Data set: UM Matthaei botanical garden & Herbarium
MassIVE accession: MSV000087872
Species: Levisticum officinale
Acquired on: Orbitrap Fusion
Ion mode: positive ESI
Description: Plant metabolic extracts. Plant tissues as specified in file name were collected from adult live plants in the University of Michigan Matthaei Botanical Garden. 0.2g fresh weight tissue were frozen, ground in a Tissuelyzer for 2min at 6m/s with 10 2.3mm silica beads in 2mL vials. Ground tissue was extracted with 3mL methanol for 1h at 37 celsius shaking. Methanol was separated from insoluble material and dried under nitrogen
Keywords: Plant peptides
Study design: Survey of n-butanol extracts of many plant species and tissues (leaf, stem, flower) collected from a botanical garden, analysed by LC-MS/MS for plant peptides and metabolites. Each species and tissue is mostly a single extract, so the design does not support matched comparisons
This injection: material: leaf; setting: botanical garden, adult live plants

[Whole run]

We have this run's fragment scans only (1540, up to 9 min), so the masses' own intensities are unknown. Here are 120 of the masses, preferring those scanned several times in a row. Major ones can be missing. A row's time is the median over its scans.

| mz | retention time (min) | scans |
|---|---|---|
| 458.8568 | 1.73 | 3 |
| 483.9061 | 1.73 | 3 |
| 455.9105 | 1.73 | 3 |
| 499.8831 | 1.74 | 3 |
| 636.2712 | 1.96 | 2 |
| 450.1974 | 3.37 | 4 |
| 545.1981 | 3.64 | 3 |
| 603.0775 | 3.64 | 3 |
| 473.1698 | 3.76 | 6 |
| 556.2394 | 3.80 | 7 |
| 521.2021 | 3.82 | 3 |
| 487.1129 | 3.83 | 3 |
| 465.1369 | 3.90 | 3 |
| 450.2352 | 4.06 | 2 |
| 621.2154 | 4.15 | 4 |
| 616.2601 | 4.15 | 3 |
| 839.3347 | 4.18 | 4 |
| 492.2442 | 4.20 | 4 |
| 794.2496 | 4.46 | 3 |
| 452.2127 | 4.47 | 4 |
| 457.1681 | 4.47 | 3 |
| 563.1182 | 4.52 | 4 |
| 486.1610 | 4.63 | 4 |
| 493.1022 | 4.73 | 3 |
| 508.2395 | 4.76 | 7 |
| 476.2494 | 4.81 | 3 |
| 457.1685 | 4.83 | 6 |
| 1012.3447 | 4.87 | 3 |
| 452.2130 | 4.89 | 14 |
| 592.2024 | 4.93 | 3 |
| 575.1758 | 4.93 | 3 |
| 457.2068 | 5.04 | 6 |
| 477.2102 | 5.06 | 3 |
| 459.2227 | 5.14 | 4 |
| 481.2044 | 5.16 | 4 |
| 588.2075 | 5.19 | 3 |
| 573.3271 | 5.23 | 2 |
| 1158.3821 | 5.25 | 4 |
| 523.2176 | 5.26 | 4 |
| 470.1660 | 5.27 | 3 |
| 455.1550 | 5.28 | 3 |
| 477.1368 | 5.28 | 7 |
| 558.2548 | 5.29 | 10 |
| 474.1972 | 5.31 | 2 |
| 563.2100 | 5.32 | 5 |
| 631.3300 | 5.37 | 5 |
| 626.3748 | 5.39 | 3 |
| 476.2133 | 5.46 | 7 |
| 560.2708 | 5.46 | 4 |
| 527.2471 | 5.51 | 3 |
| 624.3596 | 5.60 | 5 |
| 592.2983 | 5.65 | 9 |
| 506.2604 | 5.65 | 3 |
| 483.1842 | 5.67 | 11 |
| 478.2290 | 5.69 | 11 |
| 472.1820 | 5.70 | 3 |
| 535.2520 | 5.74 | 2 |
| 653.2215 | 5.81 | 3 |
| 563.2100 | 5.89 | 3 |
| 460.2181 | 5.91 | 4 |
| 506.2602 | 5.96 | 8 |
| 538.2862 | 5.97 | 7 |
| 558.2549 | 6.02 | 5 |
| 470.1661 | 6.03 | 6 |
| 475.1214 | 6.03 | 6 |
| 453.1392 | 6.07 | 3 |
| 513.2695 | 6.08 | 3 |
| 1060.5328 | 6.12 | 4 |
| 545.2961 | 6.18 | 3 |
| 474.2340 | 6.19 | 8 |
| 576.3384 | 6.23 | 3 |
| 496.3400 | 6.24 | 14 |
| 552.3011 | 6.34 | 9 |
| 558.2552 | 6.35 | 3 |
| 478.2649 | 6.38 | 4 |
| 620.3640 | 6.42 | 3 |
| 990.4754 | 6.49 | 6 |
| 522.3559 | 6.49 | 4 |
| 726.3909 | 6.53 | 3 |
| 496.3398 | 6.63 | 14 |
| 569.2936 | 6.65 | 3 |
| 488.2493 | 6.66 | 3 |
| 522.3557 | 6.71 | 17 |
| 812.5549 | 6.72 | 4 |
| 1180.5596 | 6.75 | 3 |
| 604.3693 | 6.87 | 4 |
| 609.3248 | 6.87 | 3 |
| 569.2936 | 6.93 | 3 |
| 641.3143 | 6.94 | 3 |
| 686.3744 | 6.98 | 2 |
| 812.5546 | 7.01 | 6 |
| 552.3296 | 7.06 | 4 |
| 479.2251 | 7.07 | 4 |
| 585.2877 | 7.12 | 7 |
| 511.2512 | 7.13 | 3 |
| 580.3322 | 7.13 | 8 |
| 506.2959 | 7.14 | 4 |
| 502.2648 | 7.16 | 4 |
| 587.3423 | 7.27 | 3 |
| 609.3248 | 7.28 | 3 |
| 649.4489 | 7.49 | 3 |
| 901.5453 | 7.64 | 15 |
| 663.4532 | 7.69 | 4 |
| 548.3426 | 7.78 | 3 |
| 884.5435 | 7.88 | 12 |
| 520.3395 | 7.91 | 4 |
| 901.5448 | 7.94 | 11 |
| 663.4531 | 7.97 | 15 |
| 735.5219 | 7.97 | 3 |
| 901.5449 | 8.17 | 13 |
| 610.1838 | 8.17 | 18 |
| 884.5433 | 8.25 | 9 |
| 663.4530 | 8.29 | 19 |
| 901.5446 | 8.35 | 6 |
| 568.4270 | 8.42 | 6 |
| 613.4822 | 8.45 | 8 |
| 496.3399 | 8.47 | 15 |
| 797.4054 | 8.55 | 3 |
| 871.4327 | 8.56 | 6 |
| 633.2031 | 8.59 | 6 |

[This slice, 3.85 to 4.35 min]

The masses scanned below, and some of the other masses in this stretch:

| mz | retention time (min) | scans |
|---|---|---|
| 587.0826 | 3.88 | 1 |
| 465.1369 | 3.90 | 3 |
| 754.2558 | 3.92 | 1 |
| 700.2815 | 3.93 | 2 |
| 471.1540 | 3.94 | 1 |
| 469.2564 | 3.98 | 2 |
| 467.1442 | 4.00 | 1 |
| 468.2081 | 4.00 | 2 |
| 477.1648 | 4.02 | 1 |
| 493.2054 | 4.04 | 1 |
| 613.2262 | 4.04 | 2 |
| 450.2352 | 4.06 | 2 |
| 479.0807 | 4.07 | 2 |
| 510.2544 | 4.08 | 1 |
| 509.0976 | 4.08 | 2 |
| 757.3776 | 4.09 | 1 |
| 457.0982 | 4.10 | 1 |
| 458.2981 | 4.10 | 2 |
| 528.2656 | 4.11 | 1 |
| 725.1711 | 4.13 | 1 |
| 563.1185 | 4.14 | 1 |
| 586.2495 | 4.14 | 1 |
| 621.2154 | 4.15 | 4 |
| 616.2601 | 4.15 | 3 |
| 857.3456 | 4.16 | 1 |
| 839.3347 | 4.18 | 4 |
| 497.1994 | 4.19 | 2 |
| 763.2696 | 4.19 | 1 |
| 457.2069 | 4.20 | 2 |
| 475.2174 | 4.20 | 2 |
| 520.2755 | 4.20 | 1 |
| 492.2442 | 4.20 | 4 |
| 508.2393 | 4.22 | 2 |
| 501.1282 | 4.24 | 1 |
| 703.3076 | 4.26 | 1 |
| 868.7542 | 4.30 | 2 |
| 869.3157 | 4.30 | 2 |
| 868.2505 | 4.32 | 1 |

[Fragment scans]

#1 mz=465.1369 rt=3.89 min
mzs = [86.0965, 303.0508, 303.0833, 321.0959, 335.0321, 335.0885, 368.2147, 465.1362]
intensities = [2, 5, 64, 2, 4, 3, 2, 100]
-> C20H26NaO11+; most likely C20H26O11 as [M+Na]+. No structure assigned.
Peaks:
- 303.0833 = C14H16NaO6+
- 465.1362 = precursor

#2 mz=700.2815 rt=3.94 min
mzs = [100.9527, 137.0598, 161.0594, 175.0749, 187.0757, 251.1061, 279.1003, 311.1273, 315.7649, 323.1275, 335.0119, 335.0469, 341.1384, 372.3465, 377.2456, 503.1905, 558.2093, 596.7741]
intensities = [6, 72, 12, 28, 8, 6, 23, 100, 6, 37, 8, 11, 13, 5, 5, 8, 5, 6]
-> [M+NH4]+ of C32H42O16; a weak lead is COc1cc(C2Oc3c(OC)cc(C=CCOC4OC(CO)C(O)C(O)C4O)cc3C2CO)ccc1OC1OC(CO)C(O)C(O)C1O or something close to it. Class: 2-arylbenzofuran flavonoids.
Peaks:
- 137.0598 = C8H9O2+
- 161.0594 = C10H9O2+
- 175.0749 = C11H11O2+
- 187.0757 = C12H11O2+
- 251.1061 = C17H15O2+
- 311.1273 = C19H19O4+
- 323.1275 = C20H19O4+
- 335.0469 = C8H15O14+
- 341.1384 = C20H21O5+
- 503.1905 = C26H31O10+

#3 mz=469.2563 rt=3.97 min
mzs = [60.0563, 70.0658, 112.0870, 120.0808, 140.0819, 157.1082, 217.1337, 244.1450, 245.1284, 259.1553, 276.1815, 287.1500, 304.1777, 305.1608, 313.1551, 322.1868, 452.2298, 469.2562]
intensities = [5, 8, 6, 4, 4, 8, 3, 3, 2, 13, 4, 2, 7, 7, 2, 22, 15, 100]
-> [M+H]+ of C24H32N6O4; a weak lead is Arg-Phe-Phe, NC(N)=NCCCC(N)C(=O)NC(Cc1ccccc1)C(=O)NC(Cc1ccccc1)C(=O)O or something close to it. Class: Polypeptides.
Structure candidates for C24H32N6O4 [M+H]+, most likely first:
- Arg-Phe-Phe, NC(N)=NCCCC(N)C(=O)NC(Cc1ccccc1)C(=O)NC(Cc1ccccc1)C(=O)O 0.39
- Phe-Arg-Phe, NC(N)=NCCCC(NC(=O)C(N)Cc1ccccc1)C(=O)NC(Cc1ccccc1)C(=O)O 0.05
- not listed 0.56
Peaks:
- 70.0658 = C4H8N+
- 112.0870 = C5H10N3+
- 120.0808 = C8H10N+
- 140.0819 = C6H10N3O+
- 157.1082 = C6H13N4O+
- 217.1337 = C13H17N2O+
- 244.1450 = C14H18N3O+
- 245.1284 = C14H17N2O2+
- 259.1553 = C14H19N4O+
- 276.1815 = C14H22N5O+
- 287.1500 = C15H19N4O2+
- 304.1777 = C15H22N5O2+
- 305.1608 = C15H21N4O3+
- 313.1551 = C18H21N2O3+
- 322.1868 = C15H24N5O3+
- 452.2298 = C24H30N5O4+ (NH3 lost)
- 469.2562 = precursor

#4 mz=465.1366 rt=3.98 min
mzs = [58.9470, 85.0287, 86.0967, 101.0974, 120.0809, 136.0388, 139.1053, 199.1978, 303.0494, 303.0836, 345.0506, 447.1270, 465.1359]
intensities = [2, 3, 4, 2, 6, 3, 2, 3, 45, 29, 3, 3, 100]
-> Mass differences fit C6H10O5 to 303.0836. By mass alone: 120.0809 C8H10N+, 86.0967 C5H12N+, 85.0287 C4H5O2+.

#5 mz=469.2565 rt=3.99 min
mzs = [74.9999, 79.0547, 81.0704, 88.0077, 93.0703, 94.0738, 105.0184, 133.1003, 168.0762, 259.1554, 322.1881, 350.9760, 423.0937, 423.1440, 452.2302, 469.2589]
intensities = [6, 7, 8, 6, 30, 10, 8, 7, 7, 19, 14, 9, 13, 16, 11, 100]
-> [M+H]+ of C24H32N6O4; a weak lead is Arg-Phe-Phe, NC(N)=NCCCC(N)C(=O)NC(Cc1ccccc1)C(=O)NC(Cc1ccccc1)C(=O)O or something close to it. Class: Polypeptides. A better scan would help confirm this.
Structure candidates for C24H32N6O4 [M+H]+, most likely first:
- Arg-Phe-Phe, NC(N)=NCCCC(N)C(=O)NC(Cc1ccccc1)C(=O)NC(Cc1ccccc1)C(=O)O 0.35
- Phe-Arg-Phe, NC(N)=NCCCC(NC(=O)C(N)Cc1ccccc1)C(=O)NC(Cc1ccccc1)C(=O)O 0.04
- not listed 0.61
Peaks:
- 79.0547 = C6H7+
- 81.0704 = C6H9+
- 93.0703 = C7H9+
- 105.0184 = C3H5O4+
- 168.0762 = C7H10N3O2+
- 259.1554 = C14H19N4O+
- 322.1881 = C15H24N5O3+
- 452.2302 = C24H30N5O4+ (NH3 lost)
- 469.2589 = precursor

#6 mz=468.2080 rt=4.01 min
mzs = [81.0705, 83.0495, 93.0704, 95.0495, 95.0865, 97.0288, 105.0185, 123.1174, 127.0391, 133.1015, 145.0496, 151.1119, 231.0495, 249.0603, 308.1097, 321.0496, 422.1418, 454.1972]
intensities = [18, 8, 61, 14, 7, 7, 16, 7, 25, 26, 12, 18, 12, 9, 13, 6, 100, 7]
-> C19H34NO12+; most likely C19H30O12 as [M+NH4]+. No structure assigned.
Peaks:
- 81.0705 = C6H9+
- 83.0495 = C5H7O+
- 93.0704 = C7H9+
- 95.0495 = C6H7O+
- 95.0865 = C7H11+
- 97.0288 = C5H5O2+
- 105.0185 = C3H5O4+
- 123.1174 = C9H15+
- 127.0391 = C6H7O3+
- 133.1015 = C10H13+
- 145.0496 = C6H9O4+
- 151.1119 = C10H15O+
- 231.0495 = C9H11O7+
- 249.0603 = C9H13O8+
- 422.1418 = C17H26O12+•

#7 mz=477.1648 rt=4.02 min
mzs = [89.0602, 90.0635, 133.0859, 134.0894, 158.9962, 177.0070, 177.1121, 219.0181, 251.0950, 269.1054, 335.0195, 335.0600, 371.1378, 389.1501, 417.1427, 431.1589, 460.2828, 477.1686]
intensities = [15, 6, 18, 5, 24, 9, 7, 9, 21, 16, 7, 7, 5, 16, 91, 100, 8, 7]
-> Mass differences fit CH2O2 to 431.1589. By mass alone: 133.0859 C6H13O3+, 89.0602 C4H9O2+.

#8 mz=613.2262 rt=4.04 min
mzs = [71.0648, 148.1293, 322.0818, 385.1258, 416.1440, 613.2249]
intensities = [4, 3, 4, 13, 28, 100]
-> C30H38NaO12+; most likely C30H38O12 as [M+Na]+. No structure assigned. A better scan would help confirm this.
Peaks:
- 322.0818 = C17H15NaO5+•
- 385.1258 = C19H22NaO7+
- 416.1440 = C20H25NaO8+•
- 613.2249 = precursor

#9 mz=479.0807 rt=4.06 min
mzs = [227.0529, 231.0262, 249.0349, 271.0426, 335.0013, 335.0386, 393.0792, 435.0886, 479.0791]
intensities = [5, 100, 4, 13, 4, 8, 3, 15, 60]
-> C19H20NaO13+; most likely C19H20O13 as [M+Na]+. No structure assigned.
Peaks:
- 227.0529 = C8H12NaO6+
- 231.0262 = C10H8NaO5+
- 271.0426 = C9H12NaO8+
- 335.0386 = C13H12NaO9+
- 479.0791 = precursor

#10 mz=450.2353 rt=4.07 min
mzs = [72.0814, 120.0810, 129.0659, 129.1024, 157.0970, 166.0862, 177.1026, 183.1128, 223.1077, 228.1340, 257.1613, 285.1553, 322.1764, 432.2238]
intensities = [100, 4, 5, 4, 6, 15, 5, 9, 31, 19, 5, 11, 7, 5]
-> C21H32N5O6+; most likely C21H31N5O6 as [M+H]+. No structure assigned. Class: Polypeptides.
Structure candidates for C21H31N5O6 [M+H]+, most likely first:
- CC(N)C(=O)NCC(=O)NC(C(=O)NCC(=O)NC(Cc1ccccc1)C(=O)O)C(C)C (in silico) 0.13
- not listed 0.87
Peaks:
- 72.0814 = C4H10N+
- 129.0659 = C5H9N2O2+
- 157.0970 = C7H13N2O2+
- 166.0862 = C9H12NO2+
- 177.1026 = C10H13N2O+
- 183.1128 = C9H15N2O2+
- 223.1077 = C11H15N2O3+
- 228.1340 = C10H18N3O3+
- 257.1613 = C11H21N4O3+
- 285.1553 = C12H21N4O4+
- 322.1764 = C16H24N3O4+
- 432.2238 = C21H30N5O5+ (H2O lost)

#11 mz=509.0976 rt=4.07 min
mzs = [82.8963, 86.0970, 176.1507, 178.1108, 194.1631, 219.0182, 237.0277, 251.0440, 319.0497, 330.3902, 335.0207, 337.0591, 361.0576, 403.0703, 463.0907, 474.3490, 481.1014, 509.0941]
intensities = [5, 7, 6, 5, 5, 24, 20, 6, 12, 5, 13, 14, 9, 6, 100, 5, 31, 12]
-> Tentative formulas, best first: C20H21N4O10S+ 0.28. By mass alone: 86.0970 C5H12N+.

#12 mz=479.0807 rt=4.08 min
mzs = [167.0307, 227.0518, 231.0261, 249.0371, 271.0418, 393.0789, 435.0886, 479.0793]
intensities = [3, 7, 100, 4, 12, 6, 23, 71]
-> C19H20NaO13+; most likely C19H20O13 as [M+Na]+. No structure assigned.
Peaks:
- 231.0261 = C10H8NaO5+
- 249.0371 = C10H10NaO6+
- 271.0418 = C9H12NaO8+
- 393.0789 = C16H18NaO10+ (C3H2O3 lost)
- 479.0793 = precursor

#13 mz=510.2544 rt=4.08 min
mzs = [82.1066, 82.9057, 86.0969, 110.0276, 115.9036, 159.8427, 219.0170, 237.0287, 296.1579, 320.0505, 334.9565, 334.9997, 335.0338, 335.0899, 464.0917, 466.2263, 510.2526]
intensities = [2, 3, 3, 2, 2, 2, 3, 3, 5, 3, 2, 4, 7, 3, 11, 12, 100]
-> Best ion formula, uncertain: C22H40NO12+. A better scan would help confirm this.

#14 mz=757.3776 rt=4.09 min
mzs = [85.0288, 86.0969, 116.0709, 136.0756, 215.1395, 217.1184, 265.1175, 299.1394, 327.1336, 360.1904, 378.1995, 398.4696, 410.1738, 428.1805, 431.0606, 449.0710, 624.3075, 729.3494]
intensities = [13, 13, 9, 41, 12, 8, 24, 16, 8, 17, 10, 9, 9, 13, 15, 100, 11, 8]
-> By mass alone: 136.0756 C8H10NO+, 116.0709 C5H10NO2+, 86.0969 C5H12N+, 85.0288 C4H5O2+.

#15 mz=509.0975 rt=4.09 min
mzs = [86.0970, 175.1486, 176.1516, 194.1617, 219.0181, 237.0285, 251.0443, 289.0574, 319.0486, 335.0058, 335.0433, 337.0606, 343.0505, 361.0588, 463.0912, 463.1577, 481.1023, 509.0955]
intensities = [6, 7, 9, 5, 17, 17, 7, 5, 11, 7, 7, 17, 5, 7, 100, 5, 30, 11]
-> Tentative formulas, best first: C20H21N4O10S+ 0.35. Mass differences fit CO to 481.1023, CH2O2 to 463.0912. By mass alone: 86.0970 C5H12N+.

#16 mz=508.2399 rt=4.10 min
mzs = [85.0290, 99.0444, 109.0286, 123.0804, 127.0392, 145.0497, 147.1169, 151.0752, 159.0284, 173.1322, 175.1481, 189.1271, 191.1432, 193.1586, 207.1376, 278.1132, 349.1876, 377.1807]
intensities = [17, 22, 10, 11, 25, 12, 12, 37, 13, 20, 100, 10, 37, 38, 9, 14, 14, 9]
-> C22H38NO12+; most likely C22H34O12 as [M+NH4]+. No structure assigned.
Peaks:
- 85.0290 = C4H5O2+
- 99.0444 = C5H7O2+
- 109.0286 = C6H5O2+
- 123.0804 = C8H11O+
- 127.0392 = C6H7O3+
- 145.0497 = C6H9O4+
- 147.1169 = C11H15+
- 151.0752 = C9H11O2+
- 159.0284 = C6H7O5+
- 173.1322 = C13H17+
- 175.1481 = C13H19+
- 189.1271 = C13H17O+
- 191.1432 = C13H19O+
- 193.1586 = C13H21O+
- 207.1376 = C13H19O2+
- 349.1876 = C16H29O8+
- 377.1807 = C17H29O9+

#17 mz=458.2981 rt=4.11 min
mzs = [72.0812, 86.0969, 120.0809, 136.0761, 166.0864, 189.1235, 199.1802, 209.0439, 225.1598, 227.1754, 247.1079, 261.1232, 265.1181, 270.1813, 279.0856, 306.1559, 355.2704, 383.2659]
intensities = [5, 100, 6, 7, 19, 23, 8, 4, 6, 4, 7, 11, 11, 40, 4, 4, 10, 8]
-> C21H40N5O6+; most likely C21H39N5O6 as [M+H]+. No structure assigned.
Peaks:
- 72.0812 = C4H10N+
- 86.0969 = C5H12N+
- 120.0809 = C8H10N+
- 136.0761 = C8H10NO+
- 166.0864 = C9H12NO2+
- 189.1235 = C8H17N2O3+
- 199.1802 = C11H23N2O+
- 225.1598 = C12H21N2O2+
- 247.1079 = C13H15N2O3+
- 270.1813 = C13H24N3O3+
- 355.2704 = C18H35N4O3+
- 383.2659 = C19H35N4O4+ (C2H5NO2 lost)

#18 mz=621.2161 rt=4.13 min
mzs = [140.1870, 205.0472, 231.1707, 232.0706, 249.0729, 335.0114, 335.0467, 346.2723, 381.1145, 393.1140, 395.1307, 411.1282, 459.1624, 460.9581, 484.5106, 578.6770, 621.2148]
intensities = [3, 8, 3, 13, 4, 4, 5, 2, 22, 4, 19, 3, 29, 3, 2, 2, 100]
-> C28H38NaO14+; most likely C28H38O14 as [M+Na]+. No structure assigned. Class: Lignan glycosides.
Structure candidates for C28H38O14 [M+Na]+, most likely first:
- COc1cc(C=CCO)cc(OC)c1OC(CO)C(O)c1cc(OC)c(OC2OC(CO)C(O)C(O)C2O)c(OC)c1 0.44
- COc1cc(C(O)C(COC2OC(CO)C(O)C(O)C2O)Oc2c(OC)cc(CC=CO)cc2OC)cc(OC)c1O 0.04
- COc1cc(OC(CO)C(O)c2cc(OC)c(OC3OC(CO)C(O)C(O)C3O)c(OC)c2)c(OC)cc1C=CCO 0.04
- not listed 0.48
Peaks:
- 205.0472 = C9H10NaO4+
- 232.0706 = C11H13NaO4+•
- 249.0729 = C11H14NaO5+
- 395.1307 = C17H24NaO9+
- 459.1624 = C22H28NaO9+
- 621.2148 = precursor

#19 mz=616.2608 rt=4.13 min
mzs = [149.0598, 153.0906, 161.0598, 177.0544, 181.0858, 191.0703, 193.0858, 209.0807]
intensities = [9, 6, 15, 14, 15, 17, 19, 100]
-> Appears at about the same time as scan 18, and the two masses fit one molecule, C28H38O14, as [M+Na]+ there and [M+NH4]+ here. [M+NH4]+ of C28H38O14; a weak lead is COc1cc(C=CCO)cc(OC)c1OC(CO)C(O)c1cc(OC)c(OC2OC(CO)C(O)C(O)C2O)c(OC)c1 or something close to it. Class: Lignan glycosides.
Structure candidates for C28H38O14 [M+NH4]+, most likely first:
- COc1cc(C=CCO)cc(OC)c1OC(CO)C(O)c1cc(OC)c(OC2OC(CO)C(O)C(O)C2O)c(OC)c1 0.11
- COc1cc(C(O)C(COC2OC(CO)C(O)C(O)C2O)Oc2c(OC)cc(C=CCO)cc2OC)cc(OC)c1O 0.09
- COc1cc(C(O)C(CO)Oc2c(OC)cc(C=CCOC3OC(CO)C(O)C(O)C3O)cc2OC)cc(OC)c1O 0.04
- COc1cc(C(O)C(COC2C(O)OC(CO)C(O)C2O)Oc2c(OC)cc(C=CCO)cc2OC)cc(OC)c1O 0.03
- not listed 0.73
Peaks:
- 149.0598 = C9H9O2+
- 153.0906 = C9H13O2+
- 161.0598 = C10H9O2+
- 177.0544 = C10H9O3+
- 181.0858 = C10H13O3+
- 191.0703 = C11H11O3+
- 193.0858 = C11H13O3+
- 209.0807 = C11H13O4+

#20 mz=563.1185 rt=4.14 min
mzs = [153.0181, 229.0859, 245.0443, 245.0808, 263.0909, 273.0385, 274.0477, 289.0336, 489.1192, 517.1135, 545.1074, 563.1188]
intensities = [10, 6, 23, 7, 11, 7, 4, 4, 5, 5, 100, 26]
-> Composition C29H23O12+; not identified further.
Peaks:
- 153.0181 = C7H5O4+
- 229.0859 = C14H13O3+
- 245.0443 = C13H9O5+
- 245.0808 = C14H13O4+
- 263.0909 = C14H15O5+
- 289.0336 = C14H9O7+
- 489.1192 = C27H21O9+ (C2H2O3 lost)
- 517.1135 = C28H21O10+ (CH2O2 lost)
- 545.1074 = C29H21O11+ (H2O lost)
- 563.1188 = precursor

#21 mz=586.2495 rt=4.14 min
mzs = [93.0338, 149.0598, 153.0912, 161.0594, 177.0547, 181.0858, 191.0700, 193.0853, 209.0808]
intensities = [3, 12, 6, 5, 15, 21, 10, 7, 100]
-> [M+NH4]+ of C27H36O13; a weak lead is Citrusin B, COc1cc(C(O)C(CO)Oc2c(OC)cc(C=CCO)cc2OC)ccc1OC1OC(CO)C(O)C(O)C1O or something close to it.
Structure candidates for C27H36O13 [M+NH4]+, most likely first:
- Citrusin B, COc1cc(C(O)C(CO)Oc2c(OC)cc(C=CCO)cc2OC)ccc1OC1OC(CO)C(O)C(O)C1O 0.30
- Guaiacylglycerol beta-sinapyl ether 7-O-glucoside, COc1cc(C(OC2OC(CO)C(O)C(O)C2O)C(CO)Oc2c(OC)cc(C=CCO)cc2OC)ccc1O 0.11
- COc1cc(C(O)C(CO)Oc2c(OC)cc(C=CCOC3OC(CO)C(O)C(O)C3O)cc2OC)ccc1O 0.03
- not listed 0.56
Peaks:
- 149.0598 = C9H9O2+
- 153.0912 = C9H13O2+
- 161.0594 = C10H9O2+
- 177.0547 = C10H9O3+
- 181.0858 = C10H13O3+
- 191.0700 = C11H11O3+
- 193.0853 = C11H13O3+
- 209.0808 = C11H13O4+

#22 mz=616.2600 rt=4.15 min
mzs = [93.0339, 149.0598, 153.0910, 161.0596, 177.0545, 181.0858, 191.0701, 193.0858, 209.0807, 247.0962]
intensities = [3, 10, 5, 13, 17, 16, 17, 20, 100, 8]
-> Appears at about the same time as scan 18, and together they fit one molecule, C28H38O14, as [M+Na]+ there and [M+NH4]+ here. [M+NH4]+ of C28H38O14; a weak lead is COc1cc(C=CCO)cc(OC)c1OC(CO)C(O)c1cc(OC)c(OC2OC(CO)C(O)C(O)C2O)c(OC)c1 or something close to it. Class: Lignan glycosides.
Structure candidates for C28H38O14 [M+NH4]+, most likely first:
- COc1cc(C=CCO)cc(OC)c1OC(CO)C(O)c1cc(OC)c(OC2OC(CO)C(O)C(O)C2O)c(OC)c1 0.11
- COc1cc(C(O)C(COC2OC(CO)C(O)C(O)C2O)Oc2c(OC)cc(C=CCO)cc2OC)cc(OC)c1O 0.09
- COc1cc(C(O)C(CO)Oc2c(OC)cc(C=CCOC3OC(CO)C(O)C(O)C3O)cc2OC)cc(OC)c1O 0.04
- COc1cc(C(O)C(COC2C(O)OC(CO)C(O)C2O)Oc2c(OC)cc(C=CCO)cc2OC)cc(OC)c1O 0.03
- not listed 0.73
Peaks:
- 149.0598 = C9H9O2+
- 153.0910 = C9H13O2+
- 161.0596 = C10H9O2+
- 177.0545 = C10H9O3+
- 181.0858 = C10H13O3+
- 191.0701 = C11H11O3+
- 193.0858 = C11H13O3+
- 209.0807 = C11H13O4+
- 247.0962 = C14H15O4+

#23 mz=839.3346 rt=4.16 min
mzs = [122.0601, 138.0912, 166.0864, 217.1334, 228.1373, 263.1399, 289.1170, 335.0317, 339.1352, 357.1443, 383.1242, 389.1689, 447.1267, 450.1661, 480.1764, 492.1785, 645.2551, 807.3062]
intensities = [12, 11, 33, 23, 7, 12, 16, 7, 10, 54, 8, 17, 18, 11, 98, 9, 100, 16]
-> C41H51N4O15+; most likely C41H50N4O15 as [M+H]+. No structure assigned. Class: Tetrapyrroles and derivatives.
Structure candidates for C41H50N4O15 [M+H]+, most likely first:
- Ep-PxB-2, COC(=O)C1C(=O)c2c([nH]c(Cc3[nH]c(C=O)c(C)c3CCOC3OC(CO)C(O)C(O)C3O)c2C)C1c1[nH]c(C=C2NC(=O)C(C(O)CO)=C2C)c(C)c1CCC(=O)O 0.11
- not listed 0.89
Peaks:
- 122.0601 = C7H8NO+
- 138.0912 = C8H12NO+
- 166.0864 = C9H12NO2+
- 217.1334 = C13H17N2O+
- 263.1399 = C14H19N2O3+
- 289.1170 = C12H19NO7+•
- 335.0317 = C5H11N4O13+
- 339.1352 = C19H19N2O4+
- 357.1443 = C19H21N2O5+
- 383.1242 = C20H19N2O6+
- 389.1689 = C17H27NO9+•
- 447.1267 = C17H23N2O12+
- 450.1661 = C24H24N3O6+
- 480.1764 = C25H26N3O7+

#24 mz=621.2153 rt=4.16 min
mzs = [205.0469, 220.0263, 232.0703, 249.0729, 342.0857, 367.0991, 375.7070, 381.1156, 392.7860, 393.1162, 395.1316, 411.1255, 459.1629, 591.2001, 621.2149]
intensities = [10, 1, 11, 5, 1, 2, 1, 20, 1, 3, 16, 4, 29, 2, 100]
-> Comes out with scan 19, and together they fit one molecule, C28H38O14, as [M+NH4]+ there and [M+Na]+ here. That would make the ion C28H38NaO14+.
Structure candidates for C28H38O14 [M+Na]+, most likely first:
- COc1cc(C=CCO)cc(OC)c1OC(CO)C(O)c1cc(OC)c(OC2OC(CO)C(O)C(O)C2O)c(OC)c1 0.44
- COc1cc(C(O)C(COC2OC(CO)C(O)C(O)C2O)Oc2c(OC)cc(CC=CO)cc2OC)cc(OC)c1O 0.04
- COc1cc(OC(CO)C(O)c2cc(OC)c(OC3OC(CO)C(O)C(O)C3O)c(OC)c2)c(OC)cc1C=CCO 0.04
- not listed 0.48
Peaks:
- 205.0469 = C9H10NaO4+
- 232.0703 = C11H13NaO4+•
- 249.0729 = C11H14NaO5+
- 367.0991 = C15H20NaO9+
- 381.1156 = C16H22NaO9+
- 393.1162 = C17H22NaO9+
- 395.1316 = C17H24NaO9+
- 411.1255 = C17H24NaO10+
- 459.1629 = C22H28NaO9+
- 621.2149 = precursor

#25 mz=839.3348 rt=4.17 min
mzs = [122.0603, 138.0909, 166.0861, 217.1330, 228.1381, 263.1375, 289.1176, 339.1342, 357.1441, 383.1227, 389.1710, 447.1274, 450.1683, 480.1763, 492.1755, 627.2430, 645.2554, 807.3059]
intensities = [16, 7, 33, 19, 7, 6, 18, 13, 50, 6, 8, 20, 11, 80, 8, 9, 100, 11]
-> C41H51N4O15+; most likely C41H50N4O15 as [M+H]+. No structure assigned. Class: Tetrapyrroles and derivatives.
Structure candidates for C41H50N4O15 [M+H]+, most likely first:
- Ep-PxB-2, COC(=O)C1C(=O)c2c([nH]c(Cc3[nH]c(C=O)c(C)c3CCOC3OC(CO)C(O)C(O)C3O)c2C)C1c1[nH]c(C=C2NC(=O)C(C(O)CO)=C2C)c(C)c1CCC(=O)O 0.11
- not listed 0.89
Peaks:
- 122.0603 = C7H8NO+
- 138.0909 = C8H12NO+
- 166.0861 = C9H12NO2+
- 217.1330 = C13H17N2O+
- 228.1381 = C15H18NO+
- 289.1176 = C15H17N2O4+
- 339.1342 = C19H19N2O4+
- 357.1441 = C19H21N2O5+
- 389.1710 = C20H25N2O6+
- 480.1763 = C25H26N3O7+
- 492.1755 = C26H26N3O7+

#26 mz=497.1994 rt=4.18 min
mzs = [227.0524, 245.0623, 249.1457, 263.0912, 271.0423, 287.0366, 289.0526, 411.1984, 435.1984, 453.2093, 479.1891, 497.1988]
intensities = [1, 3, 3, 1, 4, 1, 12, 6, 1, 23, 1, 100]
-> C22H34NaO11+; most likely C22H34O11 as [M+Na]+. No structure assigned.
Peaks:
- 227.0524 = C8H12NaO6+
- 249.1457 = C13H22NaO3+
- 263.0912 = C14H15O5+
- 271.0423 = C9H12NaO8+
- 289.0526 = C9H14NaO9+
- 411.1984 = C19H32NaO8+ (C3H2O3 lost)
- 435.1984 = C21H32NaO8+ (CH2O3 lost)
- 453.2093 = C21H34NaO9+ (CO2 lost)
- 497.1988 = precursor

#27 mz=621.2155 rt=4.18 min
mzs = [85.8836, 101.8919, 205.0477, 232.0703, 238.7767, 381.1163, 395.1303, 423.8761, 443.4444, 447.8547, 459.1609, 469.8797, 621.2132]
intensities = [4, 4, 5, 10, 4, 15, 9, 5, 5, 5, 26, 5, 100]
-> Elutes with scan 19, and together they fit one molecule, C28H38O14, as [M+NH4]+ there and [M+Na]+ here. So this ion is probably C28H38NaO14+.

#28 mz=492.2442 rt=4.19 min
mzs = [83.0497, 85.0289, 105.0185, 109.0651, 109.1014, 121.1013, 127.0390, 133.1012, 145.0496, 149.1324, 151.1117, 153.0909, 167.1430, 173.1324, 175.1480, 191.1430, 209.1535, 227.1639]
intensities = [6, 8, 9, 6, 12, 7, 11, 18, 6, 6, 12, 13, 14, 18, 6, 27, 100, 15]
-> Comes out with scan 26, and together they fit one molecule, C22H34O11, as [M+Na]+ there and [M+NH4]+ here. The ion is then C22H38NO11+.
Peaks:
- 83.0497 = C5H7O+
- 85.0289 = C4H5O2+
- 105.0185 = C3H5O4+
- 109.0651 = C7H9O+
- 109.1014 = C8H13+
- 121.1013 = C9H13+
- 127.0390 = C6H7O3+
- 133.1012 = C10H13+
- 145.0496 = C6H9O4+
- 149.1324 = C11H17+
- 151.1117 = C10H15O+
- 153.0909 = C9H13O2+
- 167.1430 = C11H19O+
- 173.1324 = C13H17+
- 175.1480 = C13H19+
- 191.1430 = C13H19O+
- 209.1535 = C13H21O2+
- 227.1639 = C13H23O3+

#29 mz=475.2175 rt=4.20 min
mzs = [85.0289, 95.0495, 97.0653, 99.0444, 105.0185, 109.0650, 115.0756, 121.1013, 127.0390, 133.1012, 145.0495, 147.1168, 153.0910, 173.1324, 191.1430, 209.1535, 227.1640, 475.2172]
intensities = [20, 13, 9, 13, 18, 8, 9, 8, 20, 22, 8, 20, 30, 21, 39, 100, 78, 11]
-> Appears at about the same time as scan 26, and the two masses fit one molecule, C22H34O11, as [M+Na]+ there and [M+H]+ here. The ion is then C22H35O11+.
Peaks:
- 85.0289 = C4H5O2+
- 95.0495 = C6H7O+
- 97.0653 = C6H9O+
- 99.0444 = C5H7O2+
- 105.0185 = C3H5O4+
- 109.0650 = C7H9O+
- 115.0756 = C6H11O2+
- 121.1013 = C9H13+
- 127.0390 = C6H7O3+
- 133.1012 = C10H13+
- 145.0495 = C6H9O4+
- 147.1168 = C11H15+
- 153.0910 = C9H13O2+
- 173.1324 = C13H17+
- 191.1430 = C13H19O+
- 209.1535 = C13H21O2+
- 227.1640 = C13H23O3+
- 475.2172 = precursor

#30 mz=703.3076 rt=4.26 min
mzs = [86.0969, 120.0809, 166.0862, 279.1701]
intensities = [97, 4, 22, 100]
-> Tentative formulas, best first: C35H47N2O13+ 0.23. By mass alone: 86.0969 C5H12N+.

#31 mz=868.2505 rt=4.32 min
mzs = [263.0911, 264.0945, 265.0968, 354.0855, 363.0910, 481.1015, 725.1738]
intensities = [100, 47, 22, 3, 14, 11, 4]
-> Best ion formula, uncertain: C36H47NNaO22+. Another ion of the same compound would help confirm this.
Peaks:
- 263.0911 = C14H15O5+
- 363.0910 = C12H20NaO11+
- 481.1015 = C12H26NaO18+

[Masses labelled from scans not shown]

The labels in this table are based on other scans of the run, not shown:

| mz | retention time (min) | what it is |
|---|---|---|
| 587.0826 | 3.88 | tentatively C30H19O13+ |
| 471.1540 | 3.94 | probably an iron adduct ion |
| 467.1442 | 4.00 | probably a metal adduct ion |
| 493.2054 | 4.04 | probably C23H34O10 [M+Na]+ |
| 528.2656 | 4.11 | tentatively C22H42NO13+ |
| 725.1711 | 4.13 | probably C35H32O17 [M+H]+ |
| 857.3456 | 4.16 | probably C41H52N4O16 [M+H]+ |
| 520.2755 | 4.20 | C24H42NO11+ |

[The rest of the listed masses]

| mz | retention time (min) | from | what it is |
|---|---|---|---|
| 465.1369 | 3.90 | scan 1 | probably C20H26O11 [M+Na]+ |
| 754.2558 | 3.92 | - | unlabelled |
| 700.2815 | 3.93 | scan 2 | tentatively COc1cc(C2Oc3c(OC)cc(C=CCOC4OC(CO)C(O)C(O)C4O)cc3C2CO)ccc1OC1OC(CO)C(O)C(O)C1O or an isomer, C32H42O16 [M+NH4]+ |
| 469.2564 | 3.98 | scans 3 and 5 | tentatively Arg-Phe-Phe or an isomer, C24H32N6O4 [M+H]+ |
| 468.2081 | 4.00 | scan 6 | probably C19H30O12 [M+NH4]+ |
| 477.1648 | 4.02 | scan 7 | unlabelled |
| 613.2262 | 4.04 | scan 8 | probably C30H38O12 [M+Na]+ |
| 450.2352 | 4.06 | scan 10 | probably C21H31N5O6 [M+H]+ |
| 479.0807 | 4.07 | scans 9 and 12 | probably C19H20O13 [M+Na]+ |
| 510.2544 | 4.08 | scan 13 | tentatively C22H40NO12+ |
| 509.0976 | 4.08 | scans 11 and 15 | unlabelled |
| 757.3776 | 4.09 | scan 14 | unlabelled |
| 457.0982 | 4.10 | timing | probably [M+H]+ of the molecule that gives 479.0807 (C19H20O13) |
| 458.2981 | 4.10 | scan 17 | probably C21H39N5O6 [M+H]+ |
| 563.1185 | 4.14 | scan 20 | C29H23O12+ |
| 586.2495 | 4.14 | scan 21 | tentatively Citrusin B or an isomer, C27H36O13 [M+NH4]+ |
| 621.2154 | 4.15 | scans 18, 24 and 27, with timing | probably [M+Na]+ of the molecule that gives 616.2601 (C28H38O14) |
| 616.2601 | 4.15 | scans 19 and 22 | tentatively COc1cc(C=CCO)cc(OC)c1OC(CO)C(O)c1cc(OC)c(OC2OC(CO)C(O)C(O)C2O)c(OC)c1 or an isomer, C28H38O14 [M+NH4]+ |
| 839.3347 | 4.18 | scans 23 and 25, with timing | probably [M+H-H2O]+ of the molecule that gives 857.3456 (C41H52N4O16) |
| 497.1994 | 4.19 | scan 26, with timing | probably [M+Na]+ of the molecule that gives 475.2174 (C22H34O11) |
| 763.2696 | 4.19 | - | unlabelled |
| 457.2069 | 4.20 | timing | probably [M+H-H2O]+ of the molecule that gives 475.2174 (C22H34O11) |
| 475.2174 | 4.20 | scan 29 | probably C22H34O11 [M+H]+ |
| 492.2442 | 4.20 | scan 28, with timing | probably [M+NH4]+ of the molecule that gives 475.2174 (C22H34O11) |
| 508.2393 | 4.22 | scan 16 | probably C22H34O12 [M+NH4]+ |
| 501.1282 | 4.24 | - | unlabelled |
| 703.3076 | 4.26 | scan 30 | unlabelled |
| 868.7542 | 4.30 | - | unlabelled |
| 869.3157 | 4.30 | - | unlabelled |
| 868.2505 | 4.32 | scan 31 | tentatively C36H47NNaO22+ |

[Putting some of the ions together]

- At 4.07 min, 2 masses probably come from one molecule, C19H20O13: 479.0807 [M+Na]+ and 457.0982 [M+H]+.
- At 4.15 min, 2 masses probably come from one molecule, tentatively COc1cc(C=CCO)cc(OC)c1OC(CO)C(O)c1cc(OC)c(OC2OC(CO)C(O)C(O)C2O)c(OC)c1 or an isomer (C28H38O14): 616.2601 [M+NH4]+ and 621.2154 [M+Na]+.
- At 4.16 min, 2 masses probably come from one molecule, C41H52N4O16: 857.3456 [M+H]+ and 839.3347 [M+H-H2O]+.
- At 4.20 min, 4 masses probably come from one molecule, C22H34O11: 475.2174 [M+H]+, 497.1994 [M+Na]+, 492.2442 [M+NH4]+ and 457.2069 [M+H-H2O]+.